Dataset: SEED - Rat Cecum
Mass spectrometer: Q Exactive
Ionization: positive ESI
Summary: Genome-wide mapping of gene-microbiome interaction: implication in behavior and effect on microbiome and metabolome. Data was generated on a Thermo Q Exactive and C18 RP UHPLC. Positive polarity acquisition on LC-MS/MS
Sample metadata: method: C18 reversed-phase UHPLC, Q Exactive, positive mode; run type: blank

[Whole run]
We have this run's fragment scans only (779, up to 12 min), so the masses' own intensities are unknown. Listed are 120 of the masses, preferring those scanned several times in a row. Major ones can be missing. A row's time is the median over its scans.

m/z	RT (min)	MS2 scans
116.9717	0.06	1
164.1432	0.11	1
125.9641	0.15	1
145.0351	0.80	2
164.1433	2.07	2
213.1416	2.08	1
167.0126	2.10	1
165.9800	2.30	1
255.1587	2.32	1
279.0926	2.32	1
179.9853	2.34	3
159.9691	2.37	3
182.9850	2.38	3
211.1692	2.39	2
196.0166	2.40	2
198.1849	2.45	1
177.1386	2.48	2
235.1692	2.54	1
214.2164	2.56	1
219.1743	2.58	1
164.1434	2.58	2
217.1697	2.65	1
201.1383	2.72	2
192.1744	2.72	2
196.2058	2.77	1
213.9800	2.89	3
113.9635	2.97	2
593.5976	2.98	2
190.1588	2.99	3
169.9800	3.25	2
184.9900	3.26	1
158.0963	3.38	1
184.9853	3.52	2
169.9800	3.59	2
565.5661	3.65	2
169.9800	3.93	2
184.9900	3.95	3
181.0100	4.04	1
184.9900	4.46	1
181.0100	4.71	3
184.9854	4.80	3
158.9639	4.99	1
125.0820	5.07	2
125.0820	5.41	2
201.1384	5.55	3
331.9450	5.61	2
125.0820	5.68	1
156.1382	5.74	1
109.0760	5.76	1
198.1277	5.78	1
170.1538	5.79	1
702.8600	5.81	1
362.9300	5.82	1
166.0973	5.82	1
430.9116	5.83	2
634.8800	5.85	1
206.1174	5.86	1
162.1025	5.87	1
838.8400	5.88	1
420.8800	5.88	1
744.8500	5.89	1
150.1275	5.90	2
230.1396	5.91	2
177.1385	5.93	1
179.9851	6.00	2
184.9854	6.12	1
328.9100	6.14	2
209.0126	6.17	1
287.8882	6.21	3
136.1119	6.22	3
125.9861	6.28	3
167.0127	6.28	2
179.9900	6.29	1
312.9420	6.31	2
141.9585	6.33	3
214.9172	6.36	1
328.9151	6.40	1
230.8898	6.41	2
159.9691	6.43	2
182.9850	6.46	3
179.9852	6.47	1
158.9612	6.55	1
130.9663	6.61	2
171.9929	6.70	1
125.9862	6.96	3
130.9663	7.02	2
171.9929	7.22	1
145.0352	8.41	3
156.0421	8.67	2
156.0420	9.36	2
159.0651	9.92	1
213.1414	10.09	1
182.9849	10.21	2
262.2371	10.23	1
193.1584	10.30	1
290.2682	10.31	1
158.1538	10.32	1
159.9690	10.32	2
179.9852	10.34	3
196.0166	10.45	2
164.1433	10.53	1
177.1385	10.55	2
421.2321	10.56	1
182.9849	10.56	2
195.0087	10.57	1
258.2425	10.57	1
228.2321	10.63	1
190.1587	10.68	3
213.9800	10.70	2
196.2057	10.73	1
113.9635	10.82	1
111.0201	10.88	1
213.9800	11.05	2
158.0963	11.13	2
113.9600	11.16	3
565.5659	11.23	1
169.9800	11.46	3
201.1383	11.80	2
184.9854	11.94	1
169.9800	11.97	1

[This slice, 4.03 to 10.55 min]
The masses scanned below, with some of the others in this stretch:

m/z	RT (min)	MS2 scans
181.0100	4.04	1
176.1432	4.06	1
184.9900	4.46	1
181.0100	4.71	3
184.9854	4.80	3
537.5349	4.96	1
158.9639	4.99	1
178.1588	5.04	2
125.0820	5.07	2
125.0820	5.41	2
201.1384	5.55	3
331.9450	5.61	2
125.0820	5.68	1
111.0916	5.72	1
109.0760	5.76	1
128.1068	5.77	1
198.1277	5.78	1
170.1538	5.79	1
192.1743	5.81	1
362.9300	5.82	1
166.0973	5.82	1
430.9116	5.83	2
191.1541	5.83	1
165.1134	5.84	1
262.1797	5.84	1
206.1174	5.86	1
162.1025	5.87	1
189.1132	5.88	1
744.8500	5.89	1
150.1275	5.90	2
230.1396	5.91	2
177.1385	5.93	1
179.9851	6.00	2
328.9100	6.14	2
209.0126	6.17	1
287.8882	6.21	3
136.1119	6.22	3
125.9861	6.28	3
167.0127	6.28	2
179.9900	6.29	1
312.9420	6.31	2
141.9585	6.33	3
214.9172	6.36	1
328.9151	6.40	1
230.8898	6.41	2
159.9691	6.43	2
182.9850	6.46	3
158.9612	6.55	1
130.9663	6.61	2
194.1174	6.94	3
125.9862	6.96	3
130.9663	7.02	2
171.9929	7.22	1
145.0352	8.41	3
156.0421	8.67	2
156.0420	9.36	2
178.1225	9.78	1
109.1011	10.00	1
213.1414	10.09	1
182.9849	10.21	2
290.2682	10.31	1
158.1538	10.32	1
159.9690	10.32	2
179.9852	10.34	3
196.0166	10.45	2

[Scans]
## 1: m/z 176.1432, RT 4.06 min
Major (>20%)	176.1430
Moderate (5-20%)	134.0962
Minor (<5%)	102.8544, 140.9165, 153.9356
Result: Ion formula C12H18N+; adduct and structure open. (p = 0.97).
Peaks: m/z 134.0962 C9H12N+ (C3H6 lost); m/z 176.1430 C12H18N+ (precursor)

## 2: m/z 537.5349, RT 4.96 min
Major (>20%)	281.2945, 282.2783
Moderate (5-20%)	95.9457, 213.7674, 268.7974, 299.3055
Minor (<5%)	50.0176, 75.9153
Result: Likely formula C34H68N2O2 ([M+H]+, ion C34H69N2O2+). (p = 0.97). Class: Fatty Acyls.
Candidates for C34H68N2O2 [M+H]+, with the chance of each: N-[2-(hexadecanoylamino)ethyl]hexadecanamide, CCCCCCCCCCCCCCCC(=O)NCCNC(=O)CCCCCCCCCCCCCCC: 56%; 2-hexyl-N-[2-(2-hexyldecanoylamino)ethyl]decanamide, CCCCCCCCC(CCCCCC)C(=O)NCCNC(=O)C(CCCCCC)CCCCCCCC: 4%; not listed: 40%
Peaks: m/z 281.2945 C18H37N2+; m/z 282.2783 C18H36NO+; m/z 299.3055 C18H39N2O+

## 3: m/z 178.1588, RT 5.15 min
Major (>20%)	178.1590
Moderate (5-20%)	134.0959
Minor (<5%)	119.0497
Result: Likely formula C12H19N ([M+H]+, ion C12H20N+). (p = 0.93).
Peaks: m/z 134.0959 C9H12N+ (C3H8 lost); m/z 178.1590 C12H20N+ (precursor)

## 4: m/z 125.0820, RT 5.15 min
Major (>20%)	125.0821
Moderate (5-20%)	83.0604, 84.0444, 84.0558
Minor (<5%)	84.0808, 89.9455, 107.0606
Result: Ion formula C5H9N4+; adduct and structure open. (p = 1.00).
Peaks: m/z 83.0604 C4H7N2+ (CH2N2 lost); m/z 84.0558 C3H6N3+ (C2H3N lost); m/z 125.0821 C5H9N4+ (precursor)

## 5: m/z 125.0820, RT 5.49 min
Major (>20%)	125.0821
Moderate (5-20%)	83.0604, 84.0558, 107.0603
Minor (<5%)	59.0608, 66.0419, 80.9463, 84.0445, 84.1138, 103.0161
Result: Ion formula C5H9N4+; adduct and structure open. (p = 1.00).
Peaks: m/z 59.0608 C2H7N2+ (C3H2N2 lost); m/z 83.0604 C4H7N2+ (CH2N2 lost); m/z 84.0558 C3H6N3+ (C2H3N lost); m/z 125.0821 C5H9N4+ (precursor)

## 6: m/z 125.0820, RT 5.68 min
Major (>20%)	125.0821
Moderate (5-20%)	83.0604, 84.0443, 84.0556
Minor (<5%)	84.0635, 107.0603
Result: Ion formula C5H9N4+; adduct and structure open. (p = 1.00).
Peaks: m/z 83.0604 C4H7N2+ (CH2N2 lost); m/z 84.0556 C3H6N3+ (C2H3N lost); m/z 125.0821 C5H9N4+ (precursor)

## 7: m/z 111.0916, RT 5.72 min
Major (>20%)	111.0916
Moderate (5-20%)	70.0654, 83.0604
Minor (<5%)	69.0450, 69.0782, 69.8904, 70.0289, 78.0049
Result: Ion formula C6H11N2+; adduct and structure open. (p = 1.00).
Peaks: m/z 69.0450 C3H5N2+ (C3H6 lost); m/z 70.0654 C4H8N+ (C2H3N lost); m/z 83.0604 C4H7N2+ (C2H4 lost); m/z 111.0916 C6H11N2+ (precursor)

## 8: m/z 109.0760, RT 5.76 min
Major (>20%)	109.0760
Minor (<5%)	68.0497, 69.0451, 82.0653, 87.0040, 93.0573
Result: Ion formula C6H9N2+; adduct and structure open. (p = 1.00).
Peaks: m/z 68.0497 C4H6N+ (C2H3N lost); m/z 69.0451 C3H5N2+ (C3H4 lost); m/z 82.0653 C5H8N+ (HCN lost); m/z 93.0573 C6H7N+•; m/z 109.0760 C6H9N2+ (precursor)

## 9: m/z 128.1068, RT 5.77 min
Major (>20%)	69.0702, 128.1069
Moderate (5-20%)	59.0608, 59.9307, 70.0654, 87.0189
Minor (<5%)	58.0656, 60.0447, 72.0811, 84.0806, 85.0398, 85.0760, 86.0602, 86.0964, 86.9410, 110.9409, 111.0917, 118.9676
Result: Ion formula C7H14NO+; adduct and structure open. (p = 0.98).
Peaks: m/z 58.0656 C3H8N+ (C4H6O lost); m/z 60.0447 C2H6NO+ (C5H8 lost); m/z 69.0702 C5H9+ (C2H5NO lost); m/z 70.0654 C4H8N+ (C3H6O lost); m/z 72.0811 C4H10N+ (C3H4O lost); m/z 84.0806 C5H10N+ (C2H4O lost); m/z 86.0602 C4H8NO+ (C3H6 lost); m/z 86.0964 C5H12N+ (C2H2O lost); m/z 128.1069 C7H14NO+ (precursor)

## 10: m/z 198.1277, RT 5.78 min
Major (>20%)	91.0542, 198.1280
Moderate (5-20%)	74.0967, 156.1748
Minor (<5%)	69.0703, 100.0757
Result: Ion formula C14H16N+; adduct and structure open. (p = 1.00). Class: Benzene and substituted derivatives.
Peaks: m/z 69.0703 C5H9+; m/z 91.0542 C7H7+; m/z 198.1280 C14H16N+ (precursor)

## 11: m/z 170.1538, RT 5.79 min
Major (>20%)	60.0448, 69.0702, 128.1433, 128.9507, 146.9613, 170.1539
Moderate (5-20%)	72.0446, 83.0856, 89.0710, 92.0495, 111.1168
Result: Ion formula C10H20NO+; adduct and structure open. (p = 1.00).
Peaks: m/z 60.0448 C2H6NO+; m/z 69.0702 C5H9+; m/z 72.0446 C3H6NO+ (C7H14 lost); m/z 83.0856 C6H11+ (C4H9NO lost); m/z 111.1168 C8H15+ (C2H5NO lost); m/z 128.1433 C8H18N+ (C2H2O lost); m/z 170.1539 C10H20NO+ (precursor)

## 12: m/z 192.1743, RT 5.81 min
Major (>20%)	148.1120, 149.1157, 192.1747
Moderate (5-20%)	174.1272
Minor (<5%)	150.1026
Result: Ion formula C13H22N+; adduct and structure open. (p = 1.00).
Peaks: m/z 148.1120 C10H14N+ (C3H8 lost); m/z 192.1747 C13H22N+ (precursor)

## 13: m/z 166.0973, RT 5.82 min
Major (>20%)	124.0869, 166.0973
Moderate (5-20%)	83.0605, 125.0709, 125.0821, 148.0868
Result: Likely formula C8H11N3O ([M+H]+, ion C8H12N3O+). (p = 0.89).
Candidates for C8H11N3O [M+H]+, with the chance of each: N-(2,5-dimethylpyrimidin-4-yl)acetamide, CC(=O)Nc1nc(C)ncc1C (in silico): 9%; CC(=O)Nc1cnc(C)nc1C (in silico): 4%; CC(=O)Nc1nc(C)cnc1C (in silico): 4%; not listed: 83%
Peaks: m/z 83.0605 C4H7N2+ (C4H5NO lost); m/z 124.0869 C6H10N3+ (C2H2O lost); m/z 125.0709 C6H9N2O+ (C2H3N lost); m/z 148.0868 C8H10N3+ (H2O lost); m/z 166.0973 C8H12N3O+ (precursor)

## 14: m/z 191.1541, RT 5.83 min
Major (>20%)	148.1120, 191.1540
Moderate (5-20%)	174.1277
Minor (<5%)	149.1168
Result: Likely formula C12H18N2 ([M+H]+, ion C12H19N2+). (p = 0.96).
Peaks: m/z 148.1120 C10H14N+ (C2H5N lost); m/z 174.1277 C12H16N+ (NH3 lost); m/z 191.1540 C12H19N2+ (precursor)

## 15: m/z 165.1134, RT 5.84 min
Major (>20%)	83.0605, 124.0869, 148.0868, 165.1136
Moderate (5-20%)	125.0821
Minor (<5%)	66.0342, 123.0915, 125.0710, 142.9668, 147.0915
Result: Ion formula C8H13N4+; adduct and structure open. (p = 1.00).
Peaks: m/z 66.0342 C4H4N+ (C4H9N3 lost); m/z 83.0605 C4H7N2+ (C4H6N2 lost); m/z 123.0915 C7H11N2+ (CH2N2 lost); m/z 124.0869 C6H10N3+ (C2H3N lost); m/z 125.0821 C5H9N4+ (C3H4 lost); m/z 148.0868 C8H10N3+ (NH3 lost); m/z 165.1136 C8H13N4+ (precursor)

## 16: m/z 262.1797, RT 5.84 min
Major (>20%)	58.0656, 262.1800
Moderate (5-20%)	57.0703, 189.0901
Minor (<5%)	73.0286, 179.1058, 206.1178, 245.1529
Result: Ion formula C16H24NO2+; adduct and structure open. (p = 1.00).
Peaks: m/z 57.0703 C4H9+; m/z 58.0656 C3H8N+; m/z 73.0286 C3H5O2+; m/z 179.1058 C11H15O2+ (C5H9N lost); m/z 189.0901 C12H13O2+ (C4H11N lost); m/z 206.1178 C12H16NO2+ (C4H8 lost); m/z 245.1529 C16H21O2+ (NH3 lost); m/z 262.1800 C16H24NO2+ (precursor)

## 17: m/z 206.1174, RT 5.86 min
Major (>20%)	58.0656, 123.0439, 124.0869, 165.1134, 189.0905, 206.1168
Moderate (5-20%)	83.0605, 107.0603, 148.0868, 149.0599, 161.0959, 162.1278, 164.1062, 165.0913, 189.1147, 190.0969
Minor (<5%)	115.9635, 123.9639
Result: Ion formula C12H16NO2+; adduct and structure open. (p = 0.99).
Peaks: m/z 58.0656 C3H8N+; m/z 123.0439 C7H7O2+ (C5H9N lost); m/z 149.0599 C9H9O2+ (C3H7N lost); m/z 161.0959 C11H13O+ (CH3NO lost); m/z 162.1278 C11H16N+ (CO2 lost); m/z 164.1062 C10H14NO+ (C2H2O lost); m/z 165.0913 C10H13O2+ (C2H3N lost); m/z 189.0905 C12H13O2+ (NH3 lost); m/z 206.1168 C12H16NO2+ (precursor)

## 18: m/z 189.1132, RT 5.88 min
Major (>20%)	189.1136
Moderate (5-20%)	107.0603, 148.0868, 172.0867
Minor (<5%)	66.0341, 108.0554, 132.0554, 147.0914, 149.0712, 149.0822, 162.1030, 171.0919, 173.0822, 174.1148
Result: Ion formula C10H13N4+; adduct and structure open. (p = 1.00).
Peaks: m/z 66.0341 C4H4N+; m/z 107.0603 C6H7N2+ (C4H6N2 lost); m/z 108.0554 C5H6N3+ (C5H7N lost); m/z 132.0554 C7H6N3+ (C3H7N lost); m/z 147.0914 C9H11N2+ (CH2N2 lost); m/z 148.0868 C8H10N3+ (C2H3N lost); m/z 149.0822 C7H9N4+ (C3H4 lost); m/z 162.1030 C9H12N3+ (HCN lost); m/z 172.0867 C10H10N3+ (NH3 lost); m/z 173.0822 C9H9N4+ (CH4 lost); m/z 189.1136 C10H13N4+ (precursor)

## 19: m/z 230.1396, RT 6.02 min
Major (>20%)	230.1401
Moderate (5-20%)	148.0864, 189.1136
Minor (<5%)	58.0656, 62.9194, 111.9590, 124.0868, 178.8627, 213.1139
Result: Ion formula C12H16N5+; adduct and structure open. (p = 1.00).
Peaks: m/z 58.0656 C3H8N+; m/z 124.0868 C6H10N3+; m/z 148.0864 C8H10N3+ (C4H6N2 lost); m/z 189.1136 C10H13N4+ (C2H3N lost); m/z 213.1139 C12H13N4+ (NH3 lost); m/z 230.1401 C12H16N5+ (precursor)

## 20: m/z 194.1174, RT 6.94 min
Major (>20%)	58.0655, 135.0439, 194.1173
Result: Likely formula C11H15NO2 ([M+H]+, ion C11H16NO2+). (p = 0.91).
Candidates for C11H15NO2 [M+H]+, with the chance of each: 1,3-Benzodioxolylbutanamine, CCC(N)Cc1ccc2c(c1)OCO2: 18%; 3-[[ethyl(methyl)amino]methyl]benzoic acid, CCN(C)Cc1cccc(C(=O)O)c1: 6%; not listed: 76%
Peaks: m/z 58.0655 C3H8N+; m/z 135.0439 C8H7O2+ (C3H9N lost); m/z 194.1173 C11H16NO2+ (precursor)

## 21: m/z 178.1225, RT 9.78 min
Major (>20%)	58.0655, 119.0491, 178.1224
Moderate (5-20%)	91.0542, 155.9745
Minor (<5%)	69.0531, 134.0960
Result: Ion formula C11H16NO+; adduct and structure open. (p = 1.00).
Candidates for C11H16NO [M]+, with the chance of each: (3-formylphenyl)methyl-trimethylazanium, C[N+](C)(C)Cc1cccc(C=O)c1: 18%; (2-formylphenyl)methyl-trimethylazanium, C[N+](C)(C)Cc1ccccc1C=O: 18%; trimethyl(phenacyl)azanium, C[N+](C)(C)CC(=O)c1ccccc1: 16%; (4-formylphenyl)methyl-trimethylazanium, C[N+](C)(C)Cc1ccc(C=O)cc1: 4%; not listed: 44%
Peaks: m/z 58.0655 C3H8N+; m/z 91.0542 C7H7+ (C4H9NO lost); m/z 119.0491 C8H7O+ (C3H9N lost); m/z 134.0960 C9H12N+ (C2H4O lost); m/z 178.1224 C11H16NO+ (precursor)

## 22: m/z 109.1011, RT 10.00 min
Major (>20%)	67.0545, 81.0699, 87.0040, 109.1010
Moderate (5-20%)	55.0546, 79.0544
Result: Ion formula C8H13+; adduct and structure open. (p = 1.00).
Peaks: m/z 55.0546 C4H7+ (C4H6 lost); m/z 67.0545 C5H7+ (C3H6 lost); m/z 79.0544 C6H7+ (C2H6 lost); m/z 81.0699 C6H9+ (C2H4 lost); m/z 109.1010 C8H13+ (precursor)

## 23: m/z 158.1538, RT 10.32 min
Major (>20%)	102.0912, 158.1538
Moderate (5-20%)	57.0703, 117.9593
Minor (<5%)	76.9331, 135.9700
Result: Likely formula C9H19NO ([M+H]+, ion C9H20NO+). (p = 0.91).
Peaks: m/z 57.0703 C4H9+; m/z 102.0912 C5H12NO+ (C4H8 lost); m/z 158.1538 C9H20NO+ (precursor)

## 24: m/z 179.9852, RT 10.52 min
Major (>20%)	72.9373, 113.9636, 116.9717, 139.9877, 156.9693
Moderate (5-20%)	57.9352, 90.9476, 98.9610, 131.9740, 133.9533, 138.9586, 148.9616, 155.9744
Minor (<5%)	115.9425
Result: Likely iron adduct ion: FeC5H6N3O+. (p = 0.97)

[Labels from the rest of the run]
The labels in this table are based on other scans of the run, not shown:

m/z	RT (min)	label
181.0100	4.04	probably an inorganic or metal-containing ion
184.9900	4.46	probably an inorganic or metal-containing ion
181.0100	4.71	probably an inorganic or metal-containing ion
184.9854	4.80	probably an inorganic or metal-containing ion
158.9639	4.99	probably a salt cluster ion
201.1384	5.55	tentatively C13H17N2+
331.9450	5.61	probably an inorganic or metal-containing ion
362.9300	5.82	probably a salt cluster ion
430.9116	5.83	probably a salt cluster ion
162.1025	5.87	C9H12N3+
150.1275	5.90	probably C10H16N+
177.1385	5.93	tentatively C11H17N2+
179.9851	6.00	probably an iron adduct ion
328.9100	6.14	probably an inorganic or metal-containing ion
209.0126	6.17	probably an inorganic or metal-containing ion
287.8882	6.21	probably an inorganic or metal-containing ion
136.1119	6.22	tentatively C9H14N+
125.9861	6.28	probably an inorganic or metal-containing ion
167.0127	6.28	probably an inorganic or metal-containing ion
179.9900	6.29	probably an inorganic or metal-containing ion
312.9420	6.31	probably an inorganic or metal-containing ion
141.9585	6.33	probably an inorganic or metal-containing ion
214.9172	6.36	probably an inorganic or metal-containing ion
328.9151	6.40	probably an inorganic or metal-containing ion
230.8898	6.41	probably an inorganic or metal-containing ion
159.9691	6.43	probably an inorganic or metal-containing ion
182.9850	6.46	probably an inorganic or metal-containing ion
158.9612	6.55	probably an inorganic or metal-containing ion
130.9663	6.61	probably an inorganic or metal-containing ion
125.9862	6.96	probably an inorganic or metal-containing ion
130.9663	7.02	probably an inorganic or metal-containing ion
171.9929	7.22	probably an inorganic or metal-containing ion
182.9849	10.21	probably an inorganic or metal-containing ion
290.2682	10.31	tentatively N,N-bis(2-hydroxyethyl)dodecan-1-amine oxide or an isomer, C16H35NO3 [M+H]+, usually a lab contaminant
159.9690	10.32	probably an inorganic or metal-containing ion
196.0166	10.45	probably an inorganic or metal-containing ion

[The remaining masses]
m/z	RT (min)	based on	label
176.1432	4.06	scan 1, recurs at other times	C12H18N+ (perhaps background, or a peak's tail)
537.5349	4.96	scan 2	probably C34H68N2O2 [M+H]+
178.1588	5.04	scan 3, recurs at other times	probably C12H19N [M+H]+ (perhaps background, or a peak's tail)
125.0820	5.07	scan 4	C5H9N4+
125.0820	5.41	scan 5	C5H9N4+
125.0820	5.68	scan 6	C5H9N4+
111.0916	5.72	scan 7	C6H11N2+
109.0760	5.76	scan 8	C6H9N2+
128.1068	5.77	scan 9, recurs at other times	C7H14NO+ (perhaps background, or a peak's tail)
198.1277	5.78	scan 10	C14H16N+
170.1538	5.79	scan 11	C10H20NO+
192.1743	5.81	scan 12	C13H22N+
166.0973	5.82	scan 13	probably C8H11N3O [M+H]+
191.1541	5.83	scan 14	probably C12H18N2 [M+H]+
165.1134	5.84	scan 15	C8H13N4+
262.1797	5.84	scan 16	C16H24NO2+
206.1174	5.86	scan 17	C12H16NO2+
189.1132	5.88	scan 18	C10H13N4+
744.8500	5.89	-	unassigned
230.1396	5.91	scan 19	C12H16N5+
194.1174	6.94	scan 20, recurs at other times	probably C11H15NO2 [M+H]+ (perhaps background, or a peak's tail)
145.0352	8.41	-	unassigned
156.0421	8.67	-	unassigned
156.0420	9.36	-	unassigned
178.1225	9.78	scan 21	C11H16NO+
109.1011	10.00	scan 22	C8H13+
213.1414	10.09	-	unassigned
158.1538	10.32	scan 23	probably C9H19NO [M+H]+
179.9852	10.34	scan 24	probably an iron adduct ion